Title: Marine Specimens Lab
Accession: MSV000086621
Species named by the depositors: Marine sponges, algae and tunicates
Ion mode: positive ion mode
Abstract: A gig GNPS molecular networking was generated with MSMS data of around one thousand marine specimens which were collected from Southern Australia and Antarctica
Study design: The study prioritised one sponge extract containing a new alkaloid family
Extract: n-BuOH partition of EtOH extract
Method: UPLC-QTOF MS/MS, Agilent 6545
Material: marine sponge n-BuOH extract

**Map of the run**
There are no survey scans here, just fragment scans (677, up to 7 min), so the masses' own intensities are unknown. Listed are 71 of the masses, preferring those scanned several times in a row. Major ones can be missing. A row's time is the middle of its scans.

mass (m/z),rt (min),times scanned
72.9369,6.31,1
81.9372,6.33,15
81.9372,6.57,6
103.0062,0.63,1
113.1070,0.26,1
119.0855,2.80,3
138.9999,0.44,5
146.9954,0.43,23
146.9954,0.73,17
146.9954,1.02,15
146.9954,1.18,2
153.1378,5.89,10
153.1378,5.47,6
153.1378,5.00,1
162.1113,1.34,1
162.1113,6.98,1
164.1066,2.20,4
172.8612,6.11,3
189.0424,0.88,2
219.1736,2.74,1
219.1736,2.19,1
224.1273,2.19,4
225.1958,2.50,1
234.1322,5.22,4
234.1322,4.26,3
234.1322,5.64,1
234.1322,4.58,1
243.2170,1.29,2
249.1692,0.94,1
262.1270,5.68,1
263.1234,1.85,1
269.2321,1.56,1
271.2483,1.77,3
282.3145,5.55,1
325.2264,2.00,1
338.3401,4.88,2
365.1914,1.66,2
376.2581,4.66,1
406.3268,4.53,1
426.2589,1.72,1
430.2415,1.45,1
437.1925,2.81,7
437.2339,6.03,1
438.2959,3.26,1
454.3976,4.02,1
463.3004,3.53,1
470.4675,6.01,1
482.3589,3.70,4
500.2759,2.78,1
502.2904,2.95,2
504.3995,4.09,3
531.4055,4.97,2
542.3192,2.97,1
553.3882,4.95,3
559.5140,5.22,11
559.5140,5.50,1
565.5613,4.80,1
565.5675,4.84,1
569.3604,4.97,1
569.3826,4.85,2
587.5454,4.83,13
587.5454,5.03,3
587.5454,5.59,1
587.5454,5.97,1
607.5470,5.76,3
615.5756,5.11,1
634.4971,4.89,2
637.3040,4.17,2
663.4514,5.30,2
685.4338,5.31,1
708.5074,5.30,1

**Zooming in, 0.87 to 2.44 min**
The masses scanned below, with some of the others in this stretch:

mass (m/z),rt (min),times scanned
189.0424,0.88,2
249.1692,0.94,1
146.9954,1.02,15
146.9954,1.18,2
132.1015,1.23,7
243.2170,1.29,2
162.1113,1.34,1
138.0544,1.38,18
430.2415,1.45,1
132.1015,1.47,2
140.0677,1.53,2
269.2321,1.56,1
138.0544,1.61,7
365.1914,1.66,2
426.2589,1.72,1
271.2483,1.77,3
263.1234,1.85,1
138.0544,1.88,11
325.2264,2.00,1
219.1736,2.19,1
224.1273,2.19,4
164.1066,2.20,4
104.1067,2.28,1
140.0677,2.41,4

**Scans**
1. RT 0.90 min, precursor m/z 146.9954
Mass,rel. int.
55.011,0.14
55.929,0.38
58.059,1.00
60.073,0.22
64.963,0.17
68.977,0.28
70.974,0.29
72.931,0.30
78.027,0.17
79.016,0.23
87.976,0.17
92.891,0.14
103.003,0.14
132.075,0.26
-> Reads as inorganic or metal-containing ion. This scan alone may not settle the call.

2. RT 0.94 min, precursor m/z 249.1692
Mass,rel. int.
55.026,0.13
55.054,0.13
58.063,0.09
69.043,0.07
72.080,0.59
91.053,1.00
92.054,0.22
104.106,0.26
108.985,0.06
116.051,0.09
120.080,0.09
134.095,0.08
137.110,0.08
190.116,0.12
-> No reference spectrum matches. Formula: undetermined. Fragments with one fitting formula: 104.106 C5H14NO+, 72.080 C4H10N+, 55.054 C4H7+.

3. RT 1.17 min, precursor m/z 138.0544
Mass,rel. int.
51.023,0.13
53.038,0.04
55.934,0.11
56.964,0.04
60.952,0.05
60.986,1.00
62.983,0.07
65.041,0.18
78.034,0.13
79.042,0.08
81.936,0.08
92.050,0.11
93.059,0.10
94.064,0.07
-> The ion is C7H8NO2+. This scan alone may not settle the call. Much of the strong signal is not assigned to this ion.

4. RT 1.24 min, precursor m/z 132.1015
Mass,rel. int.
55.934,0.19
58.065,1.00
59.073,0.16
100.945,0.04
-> C6H14NO2+; most likely C6H13NO2 as [M+H]+. No structure assigned.
Assigned peaks:
  58.065 C3H8N+ (loss of C3H6O2)

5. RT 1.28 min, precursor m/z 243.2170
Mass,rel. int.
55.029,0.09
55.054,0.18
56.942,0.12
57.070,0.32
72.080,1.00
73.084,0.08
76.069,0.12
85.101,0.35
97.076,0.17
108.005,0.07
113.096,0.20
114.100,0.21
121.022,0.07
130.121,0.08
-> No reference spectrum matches. Ranked ion formulas (unconfirmed): C12H27N4O+, score 0.16. Fragments with one fitting formula: 97.076 C5H9N2+, 72.080 C4H10N+, 55.029 C2H3N2+.

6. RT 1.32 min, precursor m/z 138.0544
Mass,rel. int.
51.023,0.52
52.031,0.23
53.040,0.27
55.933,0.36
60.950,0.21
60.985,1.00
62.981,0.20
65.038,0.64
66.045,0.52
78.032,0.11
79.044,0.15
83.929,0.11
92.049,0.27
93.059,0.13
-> The ion is C7H8NO2+. Class: Pyridines and derivatives.
Assigned peaks:
  51.023 C4H3+ (loss of C3H5NO2)
  53.040 C4H5+ (loss of C3H3NO2)
  65.038 C5H5+ (loss of C2H3NO2)
  92.049 C6H6N+ (loss of CH2O2)

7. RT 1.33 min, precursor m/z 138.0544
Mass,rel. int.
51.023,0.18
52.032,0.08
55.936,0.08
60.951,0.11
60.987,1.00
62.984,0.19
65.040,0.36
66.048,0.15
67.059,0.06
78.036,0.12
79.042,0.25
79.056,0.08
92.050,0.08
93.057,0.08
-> The ion is C7H8NO2+. Much of the strong signal is not assigned to this ion.

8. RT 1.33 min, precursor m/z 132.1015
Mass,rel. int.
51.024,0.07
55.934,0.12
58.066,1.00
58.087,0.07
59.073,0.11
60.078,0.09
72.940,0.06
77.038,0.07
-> C6H14NO2+; most likely C6H13NO2 as [M+H]+. No structure assigned.
Assigned peaks:
  51.024 C4H3+
  58.066 C3H8N+ (loss of C3H6O2)

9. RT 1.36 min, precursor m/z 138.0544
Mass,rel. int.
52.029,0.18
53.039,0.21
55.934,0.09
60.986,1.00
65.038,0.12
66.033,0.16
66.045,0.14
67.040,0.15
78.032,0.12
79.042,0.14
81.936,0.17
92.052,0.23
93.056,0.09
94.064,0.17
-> The ion is C7H8NO2+.

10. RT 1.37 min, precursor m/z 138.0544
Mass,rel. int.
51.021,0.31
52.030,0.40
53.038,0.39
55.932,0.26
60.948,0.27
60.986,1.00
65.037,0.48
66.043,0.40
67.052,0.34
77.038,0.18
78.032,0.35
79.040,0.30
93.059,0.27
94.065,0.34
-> The ion is C7H8NO2+. This scan alone may not settle the call. Much of the strong signal is not assigned to this ion.

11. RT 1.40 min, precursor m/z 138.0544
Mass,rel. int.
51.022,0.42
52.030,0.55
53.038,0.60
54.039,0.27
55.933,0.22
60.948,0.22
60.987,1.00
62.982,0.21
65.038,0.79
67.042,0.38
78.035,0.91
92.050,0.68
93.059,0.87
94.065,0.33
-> The ion is C7H8NO2+. Much of the strong signal is not assigned to this ion.

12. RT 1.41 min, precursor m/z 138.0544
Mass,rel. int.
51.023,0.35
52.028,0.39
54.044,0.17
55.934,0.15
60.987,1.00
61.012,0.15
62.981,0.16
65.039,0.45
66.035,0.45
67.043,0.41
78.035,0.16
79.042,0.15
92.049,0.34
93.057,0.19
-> The ion is C7H8NO2+. Much of the strong signal is not assigned to this ion.

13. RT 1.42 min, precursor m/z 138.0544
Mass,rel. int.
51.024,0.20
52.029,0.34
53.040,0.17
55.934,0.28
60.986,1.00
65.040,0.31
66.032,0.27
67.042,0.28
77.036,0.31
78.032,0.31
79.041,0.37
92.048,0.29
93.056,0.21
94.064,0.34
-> The ion is C7H8NO2+. This scan alone may not settle the call. Much of the strong signal is not assigned to this ion.

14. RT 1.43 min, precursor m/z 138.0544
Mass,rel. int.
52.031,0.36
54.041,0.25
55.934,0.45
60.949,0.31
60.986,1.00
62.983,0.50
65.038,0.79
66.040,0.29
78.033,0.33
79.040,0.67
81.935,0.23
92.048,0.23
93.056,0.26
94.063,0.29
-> The ion is C7H8NO2+. This scan alone may not settle the call. Much of the strong signal is not assigned to this ion.

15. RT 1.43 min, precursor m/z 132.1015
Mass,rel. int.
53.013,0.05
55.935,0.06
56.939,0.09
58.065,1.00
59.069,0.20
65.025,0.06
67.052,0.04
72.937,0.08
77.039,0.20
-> C6H14NO2+; most likely C6H13NO2 as [M+H]+. No structure assigned.
Assigned peaks:
  58.065 C3H8N+ (loss of C3H6O2)

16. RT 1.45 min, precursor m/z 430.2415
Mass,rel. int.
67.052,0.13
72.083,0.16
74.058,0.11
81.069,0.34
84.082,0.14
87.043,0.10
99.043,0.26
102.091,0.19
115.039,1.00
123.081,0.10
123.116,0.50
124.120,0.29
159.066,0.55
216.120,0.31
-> Likely COC(=O)CCC(=O)OCCN1C(C)(C)CC(OC(=O)CCC(=O)OC)CC1(C)C (C21H35NO8, [M+H]+).
Structure candidates for C21H35NO8 [M+H]+, most likely first:
  0.72 COC(=O)CCC(=O)OCCN1C(C)(C)CC(OC(=O)CCC(=O)OC)CC1(C)C
  0.28 none of these
Assigned peaks:
  81.069 C6H9+
  84.082 C5H10N+ tetrahydropyridinium (piperidine type)
  87.043 C4H7O2+ from *CCC(=O)OC
  99.043 C5H7O2+
  102.091 C5H12NO+
  115.039 C5H7O3+ from *C(=O)CCC(=O)OC
  123.081 C8H11O+
  123.116 C9H15+
  159.066 C7H11O4+ from *CCOC(=O)CCC(=O)OC

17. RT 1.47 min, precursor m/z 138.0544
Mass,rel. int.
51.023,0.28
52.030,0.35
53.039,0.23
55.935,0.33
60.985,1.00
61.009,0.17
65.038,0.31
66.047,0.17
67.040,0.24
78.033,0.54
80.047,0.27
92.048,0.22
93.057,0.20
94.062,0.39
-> The ion is C7H8NO2+.

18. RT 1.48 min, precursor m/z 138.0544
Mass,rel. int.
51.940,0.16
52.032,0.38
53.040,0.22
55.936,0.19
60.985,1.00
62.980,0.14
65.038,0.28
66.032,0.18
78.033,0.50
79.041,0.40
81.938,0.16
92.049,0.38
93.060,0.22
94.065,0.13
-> The ion is C7H8NO2+.
Assigned peaks:
  65.038 C5H5+ (loss of C2H3NO2)
  66.032 C4H4N+ (loss of C3H4O2)
  78.033 C5H4N+ (loss of C2H4O2)
  92.049 C6H6N+ (loss of CH2O2)
  94.065 C6H8N+ (loss of CO2)

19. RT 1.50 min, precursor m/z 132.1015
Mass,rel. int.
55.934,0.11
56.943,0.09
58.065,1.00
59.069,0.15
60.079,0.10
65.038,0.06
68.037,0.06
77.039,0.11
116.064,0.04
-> The ion is C6H14NO2+. This scan alone may not settle the call.
Assigned peaks:
  58.065 C3H8N+ (loss of C3H6O2)
  65.038 C5H5+

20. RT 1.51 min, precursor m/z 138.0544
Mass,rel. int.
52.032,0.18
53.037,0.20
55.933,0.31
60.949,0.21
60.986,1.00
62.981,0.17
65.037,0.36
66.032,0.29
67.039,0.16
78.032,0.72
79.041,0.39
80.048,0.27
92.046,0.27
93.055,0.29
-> The ion is C7H8NO2+. This scan alone may not settle the call. Much of the strong signal is not assigned to this ion.

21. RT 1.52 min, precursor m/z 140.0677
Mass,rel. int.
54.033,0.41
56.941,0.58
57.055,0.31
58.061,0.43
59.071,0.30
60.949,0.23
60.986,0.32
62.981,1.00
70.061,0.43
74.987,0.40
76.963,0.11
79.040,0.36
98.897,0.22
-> The ion is C5H11NNaO2+. This ion alone may not settle the call. Much of the strong signal is not assigned to this ion.

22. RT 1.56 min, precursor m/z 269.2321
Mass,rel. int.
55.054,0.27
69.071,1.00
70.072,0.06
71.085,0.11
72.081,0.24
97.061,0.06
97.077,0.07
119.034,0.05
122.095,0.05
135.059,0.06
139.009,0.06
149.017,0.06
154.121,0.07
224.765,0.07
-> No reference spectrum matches. Ranked ion formulas (unconfirmed): C14H29N4O+, score 0.24. Fragments with one fitting formula: 72.081 C4H10N+, 69.071 C5H9+, 55.054 C4H7+.

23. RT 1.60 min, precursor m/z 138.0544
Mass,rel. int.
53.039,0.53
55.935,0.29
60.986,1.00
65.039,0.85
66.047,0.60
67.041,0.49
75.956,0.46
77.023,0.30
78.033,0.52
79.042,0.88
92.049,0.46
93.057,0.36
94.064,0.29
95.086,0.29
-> The ion is C7H8NO2+.
Assigned peaks:
  53.039 C4H5+ (loss of C3H3NO2)
  65.039 C5H5+ (loss of C2H3NO2)
  78.033 C5H4N+ (loss of C2H4O2)
  92.049 C6H6N+ (loss of CH2O2)
  94.064 C6H8N+ (loss of CO2)

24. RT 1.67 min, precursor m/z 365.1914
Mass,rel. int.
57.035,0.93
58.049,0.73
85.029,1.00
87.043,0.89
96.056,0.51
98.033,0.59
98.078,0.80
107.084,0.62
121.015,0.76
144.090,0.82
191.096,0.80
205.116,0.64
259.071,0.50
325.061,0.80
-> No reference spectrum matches. Formula: undetermined. Fragments with one fitting formula: 87.043 C4H7O2+, 85.029 C4H5O2+, 57.035 C3H5O+.

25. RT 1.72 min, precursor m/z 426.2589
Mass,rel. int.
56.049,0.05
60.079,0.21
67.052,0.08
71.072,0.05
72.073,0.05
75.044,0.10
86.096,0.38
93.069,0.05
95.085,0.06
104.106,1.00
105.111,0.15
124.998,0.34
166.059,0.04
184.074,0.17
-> Tentatively the lipid LPC 11:0 (C19H40NO7P, [M+H]+).
Assigned peaks:
  56.049 C3H6N+
  60.079 C3H10N+
  75.044 C3H7O2+
  86.096 C5H12N+
  93.069 C7H9+
  95.085 C7H11+
  104.106 C5H14NO+
  184.074 C5H15NO4P+

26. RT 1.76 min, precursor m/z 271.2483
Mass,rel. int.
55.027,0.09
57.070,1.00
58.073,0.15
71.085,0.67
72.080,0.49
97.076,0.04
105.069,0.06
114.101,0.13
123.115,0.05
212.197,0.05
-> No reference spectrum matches. Ranked ion formulas (unconfirmed): C14H31N4O+, score 0.32. Fragments with one fitting formula: 114.101 C5H12N3+, 72.080 C4H10N+, 71.085 C5H11+, 57.070 C4H9+.

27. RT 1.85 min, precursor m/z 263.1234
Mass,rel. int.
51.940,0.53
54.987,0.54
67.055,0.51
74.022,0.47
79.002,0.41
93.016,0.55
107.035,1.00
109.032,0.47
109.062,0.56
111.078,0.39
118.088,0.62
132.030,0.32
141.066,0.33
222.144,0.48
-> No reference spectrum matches. Formula: undetermined. Fragments with one fitting formula: 67.055 C5H7+.

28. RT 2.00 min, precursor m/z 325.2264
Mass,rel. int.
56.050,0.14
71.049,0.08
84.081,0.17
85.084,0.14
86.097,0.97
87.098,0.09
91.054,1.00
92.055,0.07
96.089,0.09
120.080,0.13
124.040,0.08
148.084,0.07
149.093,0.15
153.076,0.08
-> The ion is C21H29N2O+. Class: Carboxylic acids and derivatives.
Assigned peaks:
  56.050 C3H6N+
  71.049 C4H7O+
  84.081 C5H10N+
  86.097 C5H12N+
  91.054 C7H7+
  120.080 C8H10N+

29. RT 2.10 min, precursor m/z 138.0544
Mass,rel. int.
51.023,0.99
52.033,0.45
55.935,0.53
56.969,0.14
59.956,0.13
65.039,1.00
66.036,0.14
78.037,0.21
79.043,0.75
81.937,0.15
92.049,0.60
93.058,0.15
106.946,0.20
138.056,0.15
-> The ion is C7H8NO2+. Class: Pyridines and derivatives. This scan alone may not settle the call.
Assigned peaks:
  51.023 C4H3+ (loss of C3H5NO2)
  65.039 C5H5+ (loss of C2H3NO2)
  92.049 C6H6N+ (loss of CH2O2)

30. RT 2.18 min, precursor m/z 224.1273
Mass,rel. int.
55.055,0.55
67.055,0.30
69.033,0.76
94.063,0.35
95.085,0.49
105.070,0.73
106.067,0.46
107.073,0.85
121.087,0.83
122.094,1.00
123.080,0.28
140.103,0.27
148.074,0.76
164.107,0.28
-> The ion is C12H18NO3+.
Assigned peaks:
  55.055 C4H7+ (loss of C8H11NO3)
  67.055 C5H7+ (loss of C7H11NO3)
  69.033 C4H5O+ (loss of C8H13NO2)
  95.085 C7H11+ (loss of C5H7NO3)
  105.070 C8H9+ (loss of C4H9NO3)
  121.087 C5H13O3+ (loss of C7H5N)
  123.080 C8H11O+ (loss of C4H7NO2)
  164.107 C10H14NO+ (loss of C2H4O2)

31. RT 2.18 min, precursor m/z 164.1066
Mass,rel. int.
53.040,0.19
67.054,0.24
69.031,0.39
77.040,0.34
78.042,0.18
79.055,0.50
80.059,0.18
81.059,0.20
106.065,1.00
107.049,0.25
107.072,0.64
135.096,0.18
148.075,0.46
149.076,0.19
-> C10H14NO+; most likely C10H13NO as [M+H]+. No structure assigned. This scan alone may not settle the call.
Structure candidates for C10H13NO [M+H]+, most likely first:
  0.13 2,3-Dihydro-5,6-dimethyl-1H-pyrrolizine-7-carboxaldehyde, Cc1c(C=O)c2n(c1C)CCC2
  0.12 1-(2,3-Dihydro-5-methyl-1H-pyrrolizin-7-yl)ethanone, CC(=O)c1cc(C)n2c1CCC2
  0.03 CCc1cc(C2(C)CO2)ccn1 (in silico)
  0.72 none of these
Assigned peaks:
  67.054 C5H7+ (loss of C5H7NO)
  77.040 C6H5+ (loss of C4H9NO)
  79.055 C6H7+ (loss of C4H7NO)
  106.065 C7H8N+ (loss of C3H6O)
  107.049 C7H7O+ (loss of C3H7N)
  148.075 C9H10NO+ (loss of CH4)

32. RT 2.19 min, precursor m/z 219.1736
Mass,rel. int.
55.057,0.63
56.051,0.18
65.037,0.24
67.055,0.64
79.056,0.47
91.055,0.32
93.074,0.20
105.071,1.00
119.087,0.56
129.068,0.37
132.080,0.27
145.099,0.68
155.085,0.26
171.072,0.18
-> C15H23O+; most likely C15H22O as [M+H]+. No structure assigned. Much of the strong signal is not assigned to this ion.

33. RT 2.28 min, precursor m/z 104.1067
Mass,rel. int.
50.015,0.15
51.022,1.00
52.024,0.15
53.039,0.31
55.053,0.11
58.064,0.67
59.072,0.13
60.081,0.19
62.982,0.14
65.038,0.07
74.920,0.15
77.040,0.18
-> The ion is C5H14NO+. This scan alone may not settle the call.

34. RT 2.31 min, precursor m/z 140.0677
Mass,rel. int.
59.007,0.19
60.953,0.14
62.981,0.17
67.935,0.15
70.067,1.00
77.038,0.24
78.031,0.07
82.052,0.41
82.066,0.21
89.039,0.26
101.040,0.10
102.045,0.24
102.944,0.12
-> The ion is C5H11NNaO2+. This ion alone may not settle the call. Much of the strong signal is not assigned to this ion.

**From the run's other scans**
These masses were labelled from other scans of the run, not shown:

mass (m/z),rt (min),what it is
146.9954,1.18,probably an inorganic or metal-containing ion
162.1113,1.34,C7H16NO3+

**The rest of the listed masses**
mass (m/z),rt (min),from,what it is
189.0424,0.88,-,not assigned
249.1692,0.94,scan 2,not assigned
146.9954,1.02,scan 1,probably an inorganic or metal-containing ion
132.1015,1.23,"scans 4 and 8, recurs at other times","probably C6H13NO2 [M+H]+ (perhaps background, or a peak's tail)"
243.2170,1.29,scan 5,not assigned
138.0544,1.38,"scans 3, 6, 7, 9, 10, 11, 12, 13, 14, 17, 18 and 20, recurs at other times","probably C7H8NO2+ (the spectrum may be mixed) (perhaps background, or a peak's tail)"
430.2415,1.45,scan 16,"likely COC(=O)CCC(=O)OCCN1C(C)(C)CC(OC(=O)CCC(=O)OC)CC1(C)C, C21H35NO8 [M+H]+, usually a lab contaminant"
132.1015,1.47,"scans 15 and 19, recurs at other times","probably C6H13NO2 [M+H]+ (perhaps background, or a peak's tail)"
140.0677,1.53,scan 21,probably C5H11NNaO2+ (the spectrum may be mixed)
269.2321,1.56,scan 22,not assigned
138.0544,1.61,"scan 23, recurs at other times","C7H8NO2+ (perhaps background, or a peak's tail)"
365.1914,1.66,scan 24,not assigned
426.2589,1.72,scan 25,"tentatively LPC 11:0, C19H40NO7P [M+H]+"
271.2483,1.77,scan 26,not assigned
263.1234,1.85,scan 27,not assigned
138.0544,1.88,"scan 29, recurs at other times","probably C7H8NO2+ (perhaps background, or a peak's tail)"
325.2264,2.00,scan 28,C21H29N2O+
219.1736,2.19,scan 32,probably C15H22O [M+H]+ (the spectrum may be mixed)
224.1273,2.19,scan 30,C12H18NO3+
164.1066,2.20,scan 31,probably C10H13NO [M+H]+
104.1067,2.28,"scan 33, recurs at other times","probably C5H14NO+ (perhaps background, or a peak's tail)"
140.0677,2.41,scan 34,probably C5H11NNaO2+ (the spectrum may be mixed)